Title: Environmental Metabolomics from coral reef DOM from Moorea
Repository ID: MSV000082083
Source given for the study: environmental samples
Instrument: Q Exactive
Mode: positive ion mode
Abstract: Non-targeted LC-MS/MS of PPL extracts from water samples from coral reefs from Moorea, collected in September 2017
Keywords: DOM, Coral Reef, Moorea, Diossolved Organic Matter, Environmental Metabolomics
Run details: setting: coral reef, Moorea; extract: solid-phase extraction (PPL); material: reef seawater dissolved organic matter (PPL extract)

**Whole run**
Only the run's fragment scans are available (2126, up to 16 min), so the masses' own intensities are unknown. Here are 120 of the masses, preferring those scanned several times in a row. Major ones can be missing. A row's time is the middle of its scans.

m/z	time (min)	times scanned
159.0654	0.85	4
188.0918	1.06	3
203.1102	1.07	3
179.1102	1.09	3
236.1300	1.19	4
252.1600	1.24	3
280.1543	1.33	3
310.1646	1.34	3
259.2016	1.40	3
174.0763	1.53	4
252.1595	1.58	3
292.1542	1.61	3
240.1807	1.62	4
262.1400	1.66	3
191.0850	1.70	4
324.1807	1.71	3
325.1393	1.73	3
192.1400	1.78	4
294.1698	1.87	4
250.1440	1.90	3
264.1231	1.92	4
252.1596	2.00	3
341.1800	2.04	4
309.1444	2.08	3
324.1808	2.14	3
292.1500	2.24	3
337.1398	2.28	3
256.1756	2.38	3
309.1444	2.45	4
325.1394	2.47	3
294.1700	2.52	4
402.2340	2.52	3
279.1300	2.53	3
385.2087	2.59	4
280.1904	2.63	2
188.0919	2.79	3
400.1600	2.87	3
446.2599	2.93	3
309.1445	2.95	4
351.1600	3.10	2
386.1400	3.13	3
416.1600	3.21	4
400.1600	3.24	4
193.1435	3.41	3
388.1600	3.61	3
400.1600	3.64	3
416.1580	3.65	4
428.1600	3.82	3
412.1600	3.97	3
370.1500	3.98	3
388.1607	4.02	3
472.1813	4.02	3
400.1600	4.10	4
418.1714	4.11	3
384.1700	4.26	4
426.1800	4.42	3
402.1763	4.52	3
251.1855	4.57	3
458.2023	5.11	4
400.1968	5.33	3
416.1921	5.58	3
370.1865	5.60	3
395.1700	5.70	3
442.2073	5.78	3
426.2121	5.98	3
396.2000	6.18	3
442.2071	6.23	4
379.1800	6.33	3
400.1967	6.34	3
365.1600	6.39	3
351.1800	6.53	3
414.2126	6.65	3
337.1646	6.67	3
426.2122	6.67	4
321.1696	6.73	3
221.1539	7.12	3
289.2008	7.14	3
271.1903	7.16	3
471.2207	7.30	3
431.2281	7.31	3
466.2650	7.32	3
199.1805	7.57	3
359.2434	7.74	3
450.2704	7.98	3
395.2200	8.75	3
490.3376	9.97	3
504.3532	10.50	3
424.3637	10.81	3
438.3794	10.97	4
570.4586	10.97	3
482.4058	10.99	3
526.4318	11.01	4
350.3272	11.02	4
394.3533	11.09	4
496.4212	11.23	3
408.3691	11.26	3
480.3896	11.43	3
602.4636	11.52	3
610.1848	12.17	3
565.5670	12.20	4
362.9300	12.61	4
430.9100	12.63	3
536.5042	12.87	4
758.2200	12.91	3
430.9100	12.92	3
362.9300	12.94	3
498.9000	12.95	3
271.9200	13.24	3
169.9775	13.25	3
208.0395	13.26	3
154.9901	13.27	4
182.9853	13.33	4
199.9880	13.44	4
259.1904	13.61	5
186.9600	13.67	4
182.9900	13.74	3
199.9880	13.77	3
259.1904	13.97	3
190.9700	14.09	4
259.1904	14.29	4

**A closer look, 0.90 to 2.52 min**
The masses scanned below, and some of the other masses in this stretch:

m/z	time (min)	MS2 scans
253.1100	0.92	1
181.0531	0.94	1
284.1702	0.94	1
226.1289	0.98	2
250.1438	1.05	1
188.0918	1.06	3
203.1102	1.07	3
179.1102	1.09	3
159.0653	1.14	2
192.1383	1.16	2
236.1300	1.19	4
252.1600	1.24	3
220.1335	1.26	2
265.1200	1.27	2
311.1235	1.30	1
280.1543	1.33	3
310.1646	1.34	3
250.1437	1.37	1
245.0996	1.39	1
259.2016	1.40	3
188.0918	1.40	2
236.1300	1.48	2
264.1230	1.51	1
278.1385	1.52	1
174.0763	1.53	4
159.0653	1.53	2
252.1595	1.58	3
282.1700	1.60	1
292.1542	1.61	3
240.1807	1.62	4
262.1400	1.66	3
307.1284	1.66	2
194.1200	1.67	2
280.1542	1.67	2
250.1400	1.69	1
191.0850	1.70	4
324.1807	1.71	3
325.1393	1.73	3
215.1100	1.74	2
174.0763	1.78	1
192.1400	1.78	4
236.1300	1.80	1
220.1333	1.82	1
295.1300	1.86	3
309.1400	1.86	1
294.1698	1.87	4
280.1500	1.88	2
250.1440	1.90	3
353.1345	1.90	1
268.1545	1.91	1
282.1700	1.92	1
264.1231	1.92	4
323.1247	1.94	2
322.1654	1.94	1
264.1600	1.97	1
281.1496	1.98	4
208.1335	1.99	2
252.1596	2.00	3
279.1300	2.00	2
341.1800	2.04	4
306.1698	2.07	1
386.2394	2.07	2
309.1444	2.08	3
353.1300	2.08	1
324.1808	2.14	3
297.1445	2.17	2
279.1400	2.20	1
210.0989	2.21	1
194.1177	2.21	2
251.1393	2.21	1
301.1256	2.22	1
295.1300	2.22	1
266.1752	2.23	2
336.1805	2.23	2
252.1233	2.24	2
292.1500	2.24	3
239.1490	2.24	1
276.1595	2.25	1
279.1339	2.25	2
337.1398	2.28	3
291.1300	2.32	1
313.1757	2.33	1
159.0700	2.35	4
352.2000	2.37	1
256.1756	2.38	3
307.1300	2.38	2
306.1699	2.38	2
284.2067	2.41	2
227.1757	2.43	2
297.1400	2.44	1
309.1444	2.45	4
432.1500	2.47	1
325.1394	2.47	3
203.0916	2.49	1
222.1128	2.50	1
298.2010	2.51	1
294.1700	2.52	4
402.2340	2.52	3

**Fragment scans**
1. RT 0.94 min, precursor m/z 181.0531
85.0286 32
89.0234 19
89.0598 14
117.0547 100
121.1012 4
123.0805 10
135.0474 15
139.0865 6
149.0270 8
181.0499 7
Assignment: Likely formula C6H12O4S ([M+H]+, ion C6H13O4S+).
Peak assignments: 85.0286 C4H5O2+; 89.0234 C3H5O3+ (loss of C3H8OS); 89.0598 C4H9O2+ (loss of C2H4O2S); 117.0547 C5H9O3+ (loss of CH4OS); 135.0474 C5H11O2S+ (loss of CH2O2); 149.0270 C5H9O3S+ (loss of CH4O)

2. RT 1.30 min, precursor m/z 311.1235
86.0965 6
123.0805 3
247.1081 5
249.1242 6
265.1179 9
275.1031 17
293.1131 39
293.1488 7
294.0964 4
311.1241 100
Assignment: Likely formula C14H18N2O6 ([M+H]+, ion C14H19N2O6+). Class: Carboxylic acids and derivatives.
Peak assignments: 86.0965 C5H12N+; 123.0805 C8H11O+; 247.1081 C13H15N2O3+ (loss of CH2O2 + H2O); 249.1242 C13H17N2O3+ (loss of CH2O3); 265.1179 C13H17N2O4+ (loss of CH2O2); 275.1031 C14H15N2O4+ (loss of 2 H2O); 293.1131 C14H17N2O5+ (loss of H2O); 294.0964 C14H16NO6+ (loss of NH3); 311.1241 precursor

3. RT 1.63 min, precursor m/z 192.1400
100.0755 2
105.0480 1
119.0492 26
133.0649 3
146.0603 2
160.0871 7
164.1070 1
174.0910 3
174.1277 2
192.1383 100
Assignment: Ion formula C12H18NO+; adduct and structure open. Class: Benzene and substituted derivatives.
Peak assignments: 100.0755 C5H10NO+ (loss of C7H8); 119.0492 C8H7O+ (loss of C4H11N); 133.0649 C9H9O+ (loss of C3H9N); 164.1070 C10H14NO+ (loss of C2H4); 174.1277 C12H16N+ (loss of H2O); 192.1383 precursor

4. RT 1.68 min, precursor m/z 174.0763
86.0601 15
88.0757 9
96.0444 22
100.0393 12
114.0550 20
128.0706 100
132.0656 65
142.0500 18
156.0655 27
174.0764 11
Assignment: Likely formula C7H11NO4 ([M+H]+, ion C7H12NO4+). Class: Carboxylic acids and derivatives.
Peak assignments: 86.0601 C4H8NO+ (loss of C3H4O3); 88.0757 C4H10NO+ (loss of C3H2O3); 96.0444 C5H6NO+ (loss of C2H6O3); 100.0393 C4H6NO2+ (loss of C3H6O2); 114.0550 C5H8NO2+ (loss of C2H4O2); 128.0706 C6H10NO2+ (loss of CH2O2); 132.0656 C5H10NO3+ (loss of C2H2O); 142.0500 C6H8NO3+ (loss of CH4O); 156.0655 C7H10NO3+ (loss of H2O); 174.0764 precursor

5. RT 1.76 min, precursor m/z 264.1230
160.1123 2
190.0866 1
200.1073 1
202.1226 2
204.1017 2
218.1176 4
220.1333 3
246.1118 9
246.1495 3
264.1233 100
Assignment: Ion formula C14H18NO4+; adduct and structure open.
Peak assignments: 160.1123 C11H14N+; 190.0866 C11H12NO2+ (loss of C3H6O2); 200.1073 C13H14NO+ (loss of CH2O2 + H2O); 202.1226 C13H16NO+ (loss of CH2O3); 204.1017 C12H14NO2+ (loss of C2H4O2); 218.1176 C13H16NO2+ (loss of CH2O2); 220.1333 C13H18NO2+ (loss of CO2); 246.1118 C14H16NO3+ (loss of H2O); 264.1233 precursor

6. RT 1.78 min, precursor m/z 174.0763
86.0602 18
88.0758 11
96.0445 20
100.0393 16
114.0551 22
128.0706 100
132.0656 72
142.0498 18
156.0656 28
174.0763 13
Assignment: Likely formula C7H11NO4 ([M+H]+, ion C7H12NO4+).
Peak assignments: 86.0602 C4H8NO+ (loss of C3H4O3); 88.0758 C4H10NO+ (loss of C3H2O3); 96.0445 C5H6NO+ (loss of C2H6O3); 100.0393 C4H6NO2+ (loss of C3H6O2); 114.0551 C5H8NO2+ (loss of C2H4O2); 128.0706 C6H10NO2+ (loss of CH2O2); 132.0656 C5H10NO3+ (loss of C2H2O); 142.0498 C6H8NO3+ (loss of CH4O); 156.0656 C7H10NO3+ (loss of H2O); 174.0763 precursor

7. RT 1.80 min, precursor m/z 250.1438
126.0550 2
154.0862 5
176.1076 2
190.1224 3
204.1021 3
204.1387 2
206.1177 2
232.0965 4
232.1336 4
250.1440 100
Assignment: Ion formula C14H20NO3+; adduct and structure open.
Peak assignments: 126.0550 C6H8NO2+; 154.0862 C8H12NO2+ (loss of C6H8O); 176.1076 C11H14NO+ (loss of C3H6O2); 190.1224 C12H16NO+ (loss of C2H4O2); 204.1021 C12H14NO2+ (loss of C2H6O); 204.1387 C13H18NO+ (loss of CH2O2); 206.1177 C12H16NO2+ (loss of C2H4O); 232.1336 C14H18NO2+ (loss of H2O); 250.1440 precursor

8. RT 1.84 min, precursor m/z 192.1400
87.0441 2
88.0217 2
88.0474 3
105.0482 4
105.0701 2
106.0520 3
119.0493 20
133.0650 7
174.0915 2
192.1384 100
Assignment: Ion formula C12H18NO+; adduct and structure open. Class: Benzene and substituted derivatives.
Peak assignments: 105.0701 C8H9+ (loss of C4H9NO); 119.0493 C8H7O+ (loss of C4H11N); 133.0650 C9H9O+ (loss of C3H9N); 192.1384 precursor

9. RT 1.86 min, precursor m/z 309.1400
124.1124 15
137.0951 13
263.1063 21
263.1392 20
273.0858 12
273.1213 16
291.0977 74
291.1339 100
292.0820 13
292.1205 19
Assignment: Small ions: 124.1124 C8H14N+. Formula: undetermined. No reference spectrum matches.

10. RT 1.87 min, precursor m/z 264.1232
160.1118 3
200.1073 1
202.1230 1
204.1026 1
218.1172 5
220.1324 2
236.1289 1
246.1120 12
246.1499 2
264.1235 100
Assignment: Ion formula C14H18NO4+; adduct and structure open.
Peak assignments: 160.1118 C11H14N+; 200.1073 C13H14NO+ (loss of CH2O2 + H2O); 202.1230 C13H16NO+ (loss of CH2O3); 204.1026 C12H14NO2+ (loss of C2H4O2); 218.1172 C13H16NO2+ (loss of CH2O2); 220.1324 C13H18NO2+ (loss of CO2); 236.1289 C13H18NO3+ (loss of CO); 246.1120 C14H16NO3+ (loss of H2O); 264.1235 precursor

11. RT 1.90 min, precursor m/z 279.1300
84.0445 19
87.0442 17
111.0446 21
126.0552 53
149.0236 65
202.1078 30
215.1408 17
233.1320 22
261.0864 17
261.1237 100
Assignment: Small ions: 126.0552 C6H8NO2+, 87.0442 C4H7O2+, 84.0445 C4H6NO+. Formula: undetermined. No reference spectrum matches.

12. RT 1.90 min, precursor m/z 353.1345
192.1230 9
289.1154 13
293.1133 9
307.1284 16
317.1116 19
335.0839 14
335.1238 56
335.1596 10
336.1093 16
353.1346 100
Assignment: Best ion formula, uncertain: C16H21N2O7+.
Peak assignments: 289.1154 C12H19NO7+•; 293.1133 C14H17N2O5+ (loss of C2H4O2); 307.1284 C15H19N2O5+ (loss of CH2O2); 335.1238 C16H19N2O6+ (loss of H2O); 353.1346 precursor

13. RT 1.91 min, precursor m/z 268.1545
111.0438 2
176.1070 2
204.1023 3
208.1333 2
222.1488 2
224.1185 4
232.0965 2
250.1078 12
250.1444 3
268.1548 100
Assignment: Ion formula C14H22NO4+; adduct and structure open.

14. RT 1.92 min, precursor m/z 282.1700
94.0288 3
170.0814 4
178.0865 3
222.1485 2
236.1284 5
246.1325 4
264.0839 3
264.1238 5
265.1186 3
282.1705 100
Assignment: Likely formula C15H23NO4 ([M+H]+, ion C15H24NO4+).
Peak assignments: 94.0288 C5H4NO+; 170.0814 C8H12NO3+; 178.0865 C10H12NO2+; 222.1485 C13H20NO2+ (loss of C2H4O2); 236.1284 C13H18NO3+ (loss of C2H6O); 282.1705 precursor

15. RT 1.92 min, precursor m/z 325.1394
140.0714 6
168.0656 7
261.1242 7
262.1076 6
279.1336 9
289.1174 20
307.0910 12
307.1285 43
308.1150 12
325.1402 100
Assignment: Ion formula C15H21N2O6+; adduct and structure open.
Peak assignments: 140.0714 C7H10NO2+; 168.0656 C8H10NO3+; 261.1242 C14H17N2O3+ (loss of CH2O2 + H2O); 262.1076 C14H16NO4+ (loss of CH5NO2); 279.1336 C14H19N2O4+ (loss of CH2O2); 289.1174 C15H17N2O4+ (loss of 2 H2O); 307.1285 C15H19N2O5+ (loss of H2O); 325.1402 precursor

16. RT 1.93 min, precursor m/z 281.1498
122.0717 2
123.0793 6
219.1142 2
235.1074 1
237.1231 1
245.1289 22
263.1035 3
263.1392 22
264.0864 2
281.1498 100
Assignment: Ion formula C14H21N2O4+; adduct and structure open.
Peak assignments: 235.1074 C12H15N2O3+ (loss of C2H6O); 237.1231 C12H17N2O3+ (loss of C2H4O); 245.1289 C14H17N2O2+ (loss of 2 H2O); 263.1392 C14H19N2O3+ (loss of H2O); 281.1498 precursor
Structure candidates for C14H20N2O4 [M+H]+, most likely first: NCCCC(NC(Cc1ccccc1)C(=O)O)C(=O)O, p=16%; 2,5-bis(propylamino)terephthalic acid, CCCNc1cc(C(=O)O)c(NCCC)cc1C(=O)O, p=9%; something else, p=75%

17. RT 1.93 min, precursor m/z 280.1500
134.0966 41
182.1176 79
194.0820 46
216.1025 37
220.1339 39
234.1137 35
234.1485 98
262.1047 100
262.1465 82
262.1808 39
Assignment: Formula: undetermined. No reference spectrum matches.

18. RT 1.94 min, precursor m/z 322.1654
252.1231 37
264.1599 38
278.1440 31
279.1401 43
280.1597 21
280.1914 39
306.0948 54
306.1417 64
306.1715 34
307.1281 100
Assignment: Likely metal adduct ion.

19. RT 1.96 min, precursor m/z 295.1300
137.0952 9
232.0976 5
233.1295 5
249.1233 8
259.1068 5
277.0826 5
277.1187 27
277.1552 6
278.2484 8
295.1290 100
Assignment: Ion formula C14H19N2O5+; adduct and structure open.
Peak assignments: 232.0976 C13H14NO3+ (loss of CH5NO2); 233.1295 C13H17N2O2+ (loss of CH2O3); 249.1233 C13H17N2O3+ (loss of CH2O2); 277.1187 C14H17N2O4+ (loss of H2O); 295.1290 precursor

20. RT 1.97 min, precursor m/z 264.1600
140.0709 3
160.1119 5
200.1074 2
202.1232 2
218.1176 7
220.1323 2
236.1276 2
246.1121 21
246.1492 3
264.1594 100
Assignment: Comes out with scan 14, and the two masses fit one molecule, C15H23NO4, as [M+H]+ there and [M+H-H2O]+ here. So this ion is probably C15H22NO3+.

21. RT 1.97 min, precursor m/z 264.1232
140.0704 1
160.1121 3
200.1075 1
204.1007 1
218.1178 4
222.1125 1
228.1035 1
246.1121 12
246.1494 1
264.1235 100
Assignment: Ion formula C14H18NO4+; adduct and structure open.
Peak assignments: 140.0704 C7H10NO2+; 160.1121 C11H14N+; 200.1075 C13H14NO+ (loss of CH2O2 + H2O); 218.1178 C13H16NO2+ (loss of CH2O2); 222.1125 C12H16NO3+ (loss of C2H2O); 246.1121 C14H16NO3+ (loss of H2O); 264.1235 precursor

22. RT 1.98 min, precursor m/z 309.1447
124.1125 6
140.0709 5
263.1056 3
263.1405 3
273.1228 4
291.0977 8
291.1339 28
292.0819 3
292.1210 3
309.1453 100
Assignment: Ion formula C15H21N2O5+; adduct and structure open.
Peak assignments: 124.1125 C8H14N+; 140.0709 C7H10NO2+; 273.1228 C15H17N2O3+ (loss of 2 H2O); 291.1339 C15H19N2O4+ (loss of H2O); 309.1453 precursor

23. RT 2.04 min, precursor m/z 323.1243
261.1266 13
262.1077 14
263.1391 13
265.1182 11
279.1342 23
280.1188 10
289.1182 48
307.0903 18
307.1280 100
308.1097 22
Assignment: Best ion formula, uncertain: C15H19N2O6+. This scan alone may not settle the call.

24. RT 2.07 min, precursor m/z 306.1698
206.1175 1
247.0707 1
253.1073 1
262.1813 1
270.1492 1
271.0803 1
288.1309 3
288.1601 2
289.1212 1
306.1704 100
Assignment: Ion formula C17H24NO4+; adduct and structure open. This scan alone may not settle the call.

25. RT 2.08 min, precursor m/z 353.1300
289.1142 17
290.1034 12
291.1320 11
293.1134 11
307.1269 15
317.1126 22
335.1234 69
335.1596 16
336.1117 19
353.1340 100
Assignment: Likely metal adduct ion.

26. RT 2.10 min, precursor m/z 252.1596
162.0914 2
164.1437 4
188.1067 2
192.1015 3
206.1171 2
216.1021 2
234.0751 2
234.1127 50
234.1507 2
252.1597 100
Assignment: Best ion formula, uncertain: C14H22NO3+.

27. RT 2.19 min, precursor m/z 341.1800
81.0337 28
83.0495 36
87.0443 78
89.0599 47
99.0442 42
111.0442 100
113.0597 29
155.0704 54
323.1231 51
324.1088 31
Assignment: Small ions: 155.0704 C8H11O3+, 113.0597 C6H9O2+, 111.0442 C6H7O2+, 99.0442 C5H7O2+, 89.0599 C4H9O2+, 87.0443 C4H7O2+, 83.0495 C5H7O+, 81.0337 C5H5O+. Tentative formulas, best first: C14H29O9+, score 0.18. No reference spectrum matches.

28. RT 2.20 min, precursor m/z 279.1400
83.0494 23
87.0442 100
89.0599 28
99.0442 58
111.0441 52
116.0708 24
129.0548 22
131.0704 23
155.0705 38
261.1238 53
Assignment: Small ions: 111.0441 C6H7O2+, 99.0442 C5H7O2+, 89.0599 C4H9O2+, 87.0442 C4H7O2+, 83.0494 C5H7O+. Formula: undetermined. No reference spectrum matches.

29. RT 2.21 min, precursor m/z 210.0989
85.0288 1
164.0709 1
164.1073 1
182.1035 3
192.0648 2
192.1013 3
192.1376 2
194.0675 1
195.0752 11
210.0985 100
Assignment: Likely formula C8H11N5O2 ([M+H]+, ion C8H12N5O2+).
Peak assignments: 85.0288 C4H5O2+; 182.1035 C7H12N5O+ (loss of CO); 192.0648 C8H8N4O2+•; 194.0675 C7H8N5O2+ (loss of CH4); 195.0752 C7H9N5O2+•; 210.0985 precursor
Structure candidates for C8H11N5O2 [M+H]+, most likely first: 8-hydroxy-6-imino-1,3,9-trimethylpurin-2-one, Cn1c(=N)c2nc(O)n(C)c2n(C)c1=O, p=10%; something else, p=90%

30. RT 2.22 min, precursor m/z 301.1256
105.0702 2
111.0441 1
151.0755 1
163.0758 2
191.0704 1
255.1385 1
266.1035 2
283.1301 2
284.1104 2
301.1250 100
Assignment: Best ion formula, uncertain: C12H22NaO7+. This ion alone may not settle the call.
Peak assignments: 105.0702 C8H9+; 111.0441 C6H7O2+; 151.0755 C9H11O2+; 163.0758 C10H11O2+; 191.0704 C11H11O3+; 301.1250 precursor

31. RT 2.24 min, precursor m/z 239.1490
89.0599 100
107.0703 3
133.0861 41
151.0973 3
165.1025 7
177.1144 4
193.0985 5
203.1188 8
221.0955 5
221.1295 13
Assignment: Small ions: 165.1025 C9H13N2O+, 133.0861 C6H13O3+, 89.0599 C4H9O2+. Tentative formulas, best first: C10H23O6+, score 0.41. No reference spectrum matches.

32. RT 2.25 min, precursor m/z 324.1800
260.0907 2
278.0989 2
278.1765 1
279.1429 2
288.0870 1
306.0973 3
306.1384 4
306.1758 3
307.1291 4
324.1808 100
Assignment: Best ion formula, uncertain: C17H26NO5+. This scan alone may not settle the call.

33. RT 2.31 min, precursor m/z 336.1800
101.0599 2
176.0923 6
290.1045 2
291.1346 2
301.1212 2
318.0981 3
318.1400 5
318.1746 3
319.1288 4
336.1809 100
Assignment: Small ions: 101.0599 C5H9O2+. Formula: undetermined. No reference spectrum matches.

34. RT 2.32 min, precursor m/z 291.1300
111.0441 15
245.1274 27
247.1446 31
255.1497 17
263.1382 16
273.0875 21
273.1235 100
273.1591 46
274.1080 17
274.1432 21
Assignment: Small ions: 111.0441 C6H7O2+. Formula: undetermined. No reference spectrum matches.

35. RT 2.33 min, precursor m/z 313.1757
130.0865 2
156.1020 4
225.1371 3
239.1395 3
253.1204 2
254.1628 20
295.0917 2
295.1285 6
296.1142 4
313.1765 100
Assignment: Best ion formula, uncertain: C15H25N2O5+. This scan alone may not settle the call.
Peak assignments: 130.0865 C6H12NO2+; 156.1020 C8H14NO2+; 225.1371 C12H19NO3+•; 239.1395 C12H19N2O3+ (loss of C3H6O2); 254.1628 C13H22N2O3+•; 313.1765 precursor

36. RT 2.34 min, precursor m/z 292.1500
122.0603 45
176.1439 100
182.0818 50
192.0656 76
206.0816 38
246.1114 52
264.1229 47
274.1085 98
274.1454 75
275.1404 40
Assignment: Reads as calcium adduct ion (CaC11H28N2O2S+).

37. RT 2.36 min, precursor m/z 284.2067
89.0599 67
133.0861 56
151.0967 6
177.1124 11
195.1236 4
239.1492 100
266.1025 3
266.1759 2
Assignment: Tentatively 3,6,9,12,15-Pentaoxaheptadecan-1-ol, CCOCCOCCOCCOCCOCCO (C12H26O6, [M+NH4]+). Class: Organooxygen compounds.
Peak assignments: 89.0599 C4H9O2+; 133.0861 C6H13O3+; 151.0967 C6H15O4+; 195.1236 C8H19O5+ (loss of C4H11NO); 239.1492 C10H23O6+ (loss of C2H7N)
Structure candidates for C12H26O6 [M+NH4]+, most likely first: 3,6,9,12,15-Pentaoxaheptadecan-1-ol, CCOCCOCCOCCOCCOCCO, p=55%; something else, p=45%

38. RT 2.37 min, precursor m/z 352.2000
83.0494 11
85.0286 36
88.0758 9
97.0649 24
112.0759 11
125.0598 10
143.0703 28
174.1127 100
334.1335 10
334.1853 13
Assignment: Small ions: 174.1127 C8H16NO3+, 143.0703 C7H11O3+, 125.0598 C7H9O2+, 112.0759 C6H10NO+, 97.0649 C6H9O+, 88.0758 C4H10NO+, 85.0286 C4H5O2+, 83.0494 C5H7O+. Formula: undetermined. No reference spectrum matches.

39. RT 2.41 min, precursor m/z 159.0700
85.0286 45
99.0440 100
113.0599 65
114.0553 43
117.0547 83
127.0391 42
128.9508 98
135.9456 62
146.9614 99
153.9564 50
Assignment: Likely inorganic or metal-containing ion. This scan alone may not settle the call.

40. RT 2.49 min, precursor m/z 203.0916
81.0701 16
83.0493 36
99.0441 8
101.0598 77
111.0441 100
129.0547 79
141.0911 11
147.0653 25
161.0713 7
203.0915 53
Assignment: Ion formula C9H15O5+; adduct and structure open.
Peak assignments: 81.0701 C6H9+; 83.0493 C5H7O+; 99.0441 C5H7O2+; 101.0598 C5H9O2+; 111.0441 C6H7O2+ (loss of C3H8O3); 129.0547 C6H9O3+ (loss of C3H6O2); 141.0911 C8H13O2+ (loss of CH2O3); 147.0653 C6H11O4+ (loss of C3H4O); 203.0915 precursor

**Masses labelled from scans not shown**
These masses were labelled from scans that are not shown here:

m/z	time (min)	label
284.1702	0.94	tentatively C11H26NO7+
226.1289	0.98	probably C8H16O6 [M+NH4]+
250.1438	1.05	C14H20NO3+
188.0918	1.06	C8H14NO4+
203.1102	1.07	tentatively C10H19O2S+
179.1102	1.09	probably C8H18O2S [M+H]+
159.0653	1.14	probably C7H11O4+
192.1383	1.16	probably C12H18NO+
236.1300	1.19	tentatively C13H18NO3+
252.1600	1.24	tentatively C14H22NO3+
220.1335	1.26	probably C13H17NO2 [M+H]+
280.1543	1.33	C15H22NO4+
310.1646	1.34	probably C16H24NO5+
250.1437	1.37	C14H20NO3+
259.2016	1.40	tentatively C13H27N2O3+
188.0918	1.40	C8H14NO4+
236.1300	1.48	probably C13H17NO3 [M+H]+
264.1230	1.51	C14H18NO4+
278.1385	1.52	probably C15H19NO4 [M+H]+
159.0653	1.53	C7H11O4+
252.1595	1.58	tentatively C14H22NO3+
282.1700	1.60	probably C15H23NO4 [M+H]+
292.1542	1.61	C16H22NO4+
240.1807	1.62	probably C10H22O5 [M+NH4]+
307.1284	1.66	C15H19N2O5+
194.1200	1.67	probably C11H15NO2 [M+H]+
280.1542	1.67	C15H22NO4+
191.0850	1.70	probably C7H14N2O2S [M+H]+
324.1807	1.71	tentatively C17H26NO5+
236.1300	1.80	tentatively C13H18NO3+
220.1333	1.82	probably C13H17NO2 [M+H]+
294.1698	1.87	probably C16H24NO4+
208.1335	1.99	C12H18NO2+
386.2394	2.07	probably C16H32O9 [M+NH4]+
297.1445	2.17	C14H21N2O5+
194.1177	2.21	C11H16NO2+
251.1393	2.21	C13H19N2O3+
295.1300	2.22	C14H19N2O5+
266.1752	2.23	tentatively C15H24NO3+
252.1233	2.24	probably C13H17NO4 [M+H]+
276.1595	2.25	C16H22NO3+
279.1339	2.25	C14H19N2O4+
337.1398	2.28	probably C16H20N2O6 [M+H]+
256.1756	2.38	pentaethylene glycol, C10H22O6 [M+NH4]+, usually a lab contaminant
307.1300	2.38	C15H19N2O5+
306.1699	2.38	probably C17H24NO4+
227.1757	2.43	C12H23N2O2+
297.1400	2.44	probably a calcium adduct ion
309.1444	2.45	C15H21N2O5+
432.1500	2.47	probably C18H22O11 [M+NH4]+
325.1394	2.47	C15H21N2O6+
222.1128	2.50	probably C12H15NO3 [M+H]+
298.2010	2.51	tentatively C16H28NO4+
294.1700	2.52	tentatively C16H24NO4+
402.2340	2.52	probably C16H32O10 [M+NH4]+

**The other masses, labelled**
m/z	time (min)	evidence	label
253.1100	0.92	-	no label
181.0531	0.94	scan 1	probably C6H12O4S [M+H]+
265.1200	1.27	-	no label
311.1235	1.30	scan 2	probably C14H18N2O6 [M+H]+
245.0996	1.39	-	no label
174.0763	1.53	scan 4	probably C7H11NO4 [M+H]+
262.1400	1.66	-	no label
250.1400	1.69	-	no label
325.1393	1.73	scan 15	C15H21N2O6+
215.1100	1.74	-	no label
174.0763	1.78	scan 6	probably C7H11NO4 [M+H]+
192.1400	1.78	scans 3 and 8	C12H18NO+
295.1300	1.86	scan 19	C14H19N2O5+
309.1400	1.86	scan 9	no label
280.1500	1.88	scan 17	no label
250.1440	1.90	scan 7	C14H20NO3+
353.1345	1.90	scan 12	tentatively C16H21N2O7+
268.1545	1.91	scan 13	probably C14H22NO4+
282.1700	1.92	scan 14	probably C15H23NO4 [M+H]+
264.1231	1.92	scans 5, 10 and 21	C14H18NO4+
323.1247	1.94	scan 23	tentatively C15H19N2O6+
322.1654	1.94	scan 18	probably a metal adduct ion
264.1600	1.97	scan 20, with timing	probably [M+H-H2O]+ of the molecule that gives 282.1700 (C15H23NO4)
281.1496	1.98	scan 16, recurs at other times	C14H21N2O4+ (perhaps background, or a peak's tail)
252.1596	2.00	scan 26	tentatively C14H22NO3+
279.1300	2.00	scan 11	no label
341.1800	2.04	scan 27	no label
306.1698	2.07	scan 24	probably C17H24NO4+
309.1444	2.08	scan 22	C15H21N2O5+
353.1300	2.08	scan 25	probably a metal adduct ion
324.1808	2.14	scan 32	tentatively C17H26NO5+
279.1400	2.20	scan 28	no label
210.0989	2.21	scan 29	probably C8H11N5O2 [M+H]+
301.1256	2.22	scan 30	tentatively C12H22NaO7+
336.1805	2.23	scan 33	no label
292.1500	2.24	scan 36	probably a calcium adduct ion
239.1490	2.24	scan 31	no label
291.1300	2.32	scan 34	no label
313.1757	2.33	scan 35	tentatively C15H25N2O5+
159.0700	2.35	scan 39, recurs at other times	probably an inorganic or metal-containing ion (perhaps background, or a peak's tail)
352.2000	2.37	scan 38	no label
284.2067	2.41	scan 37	tentatively 3,6,9,12,15-Pentaoxaheptadecan-1-ol, C12H26O6 [M+NH4]+, usually a lab contaminant
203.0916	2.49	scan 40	C9H15O5+

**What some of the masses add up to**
- At 1.92 min, 2 masses probably come from one molecule, C15H23NO4: 282.1700 [M+H]+ and 264.1600 [M+H-H2O]+.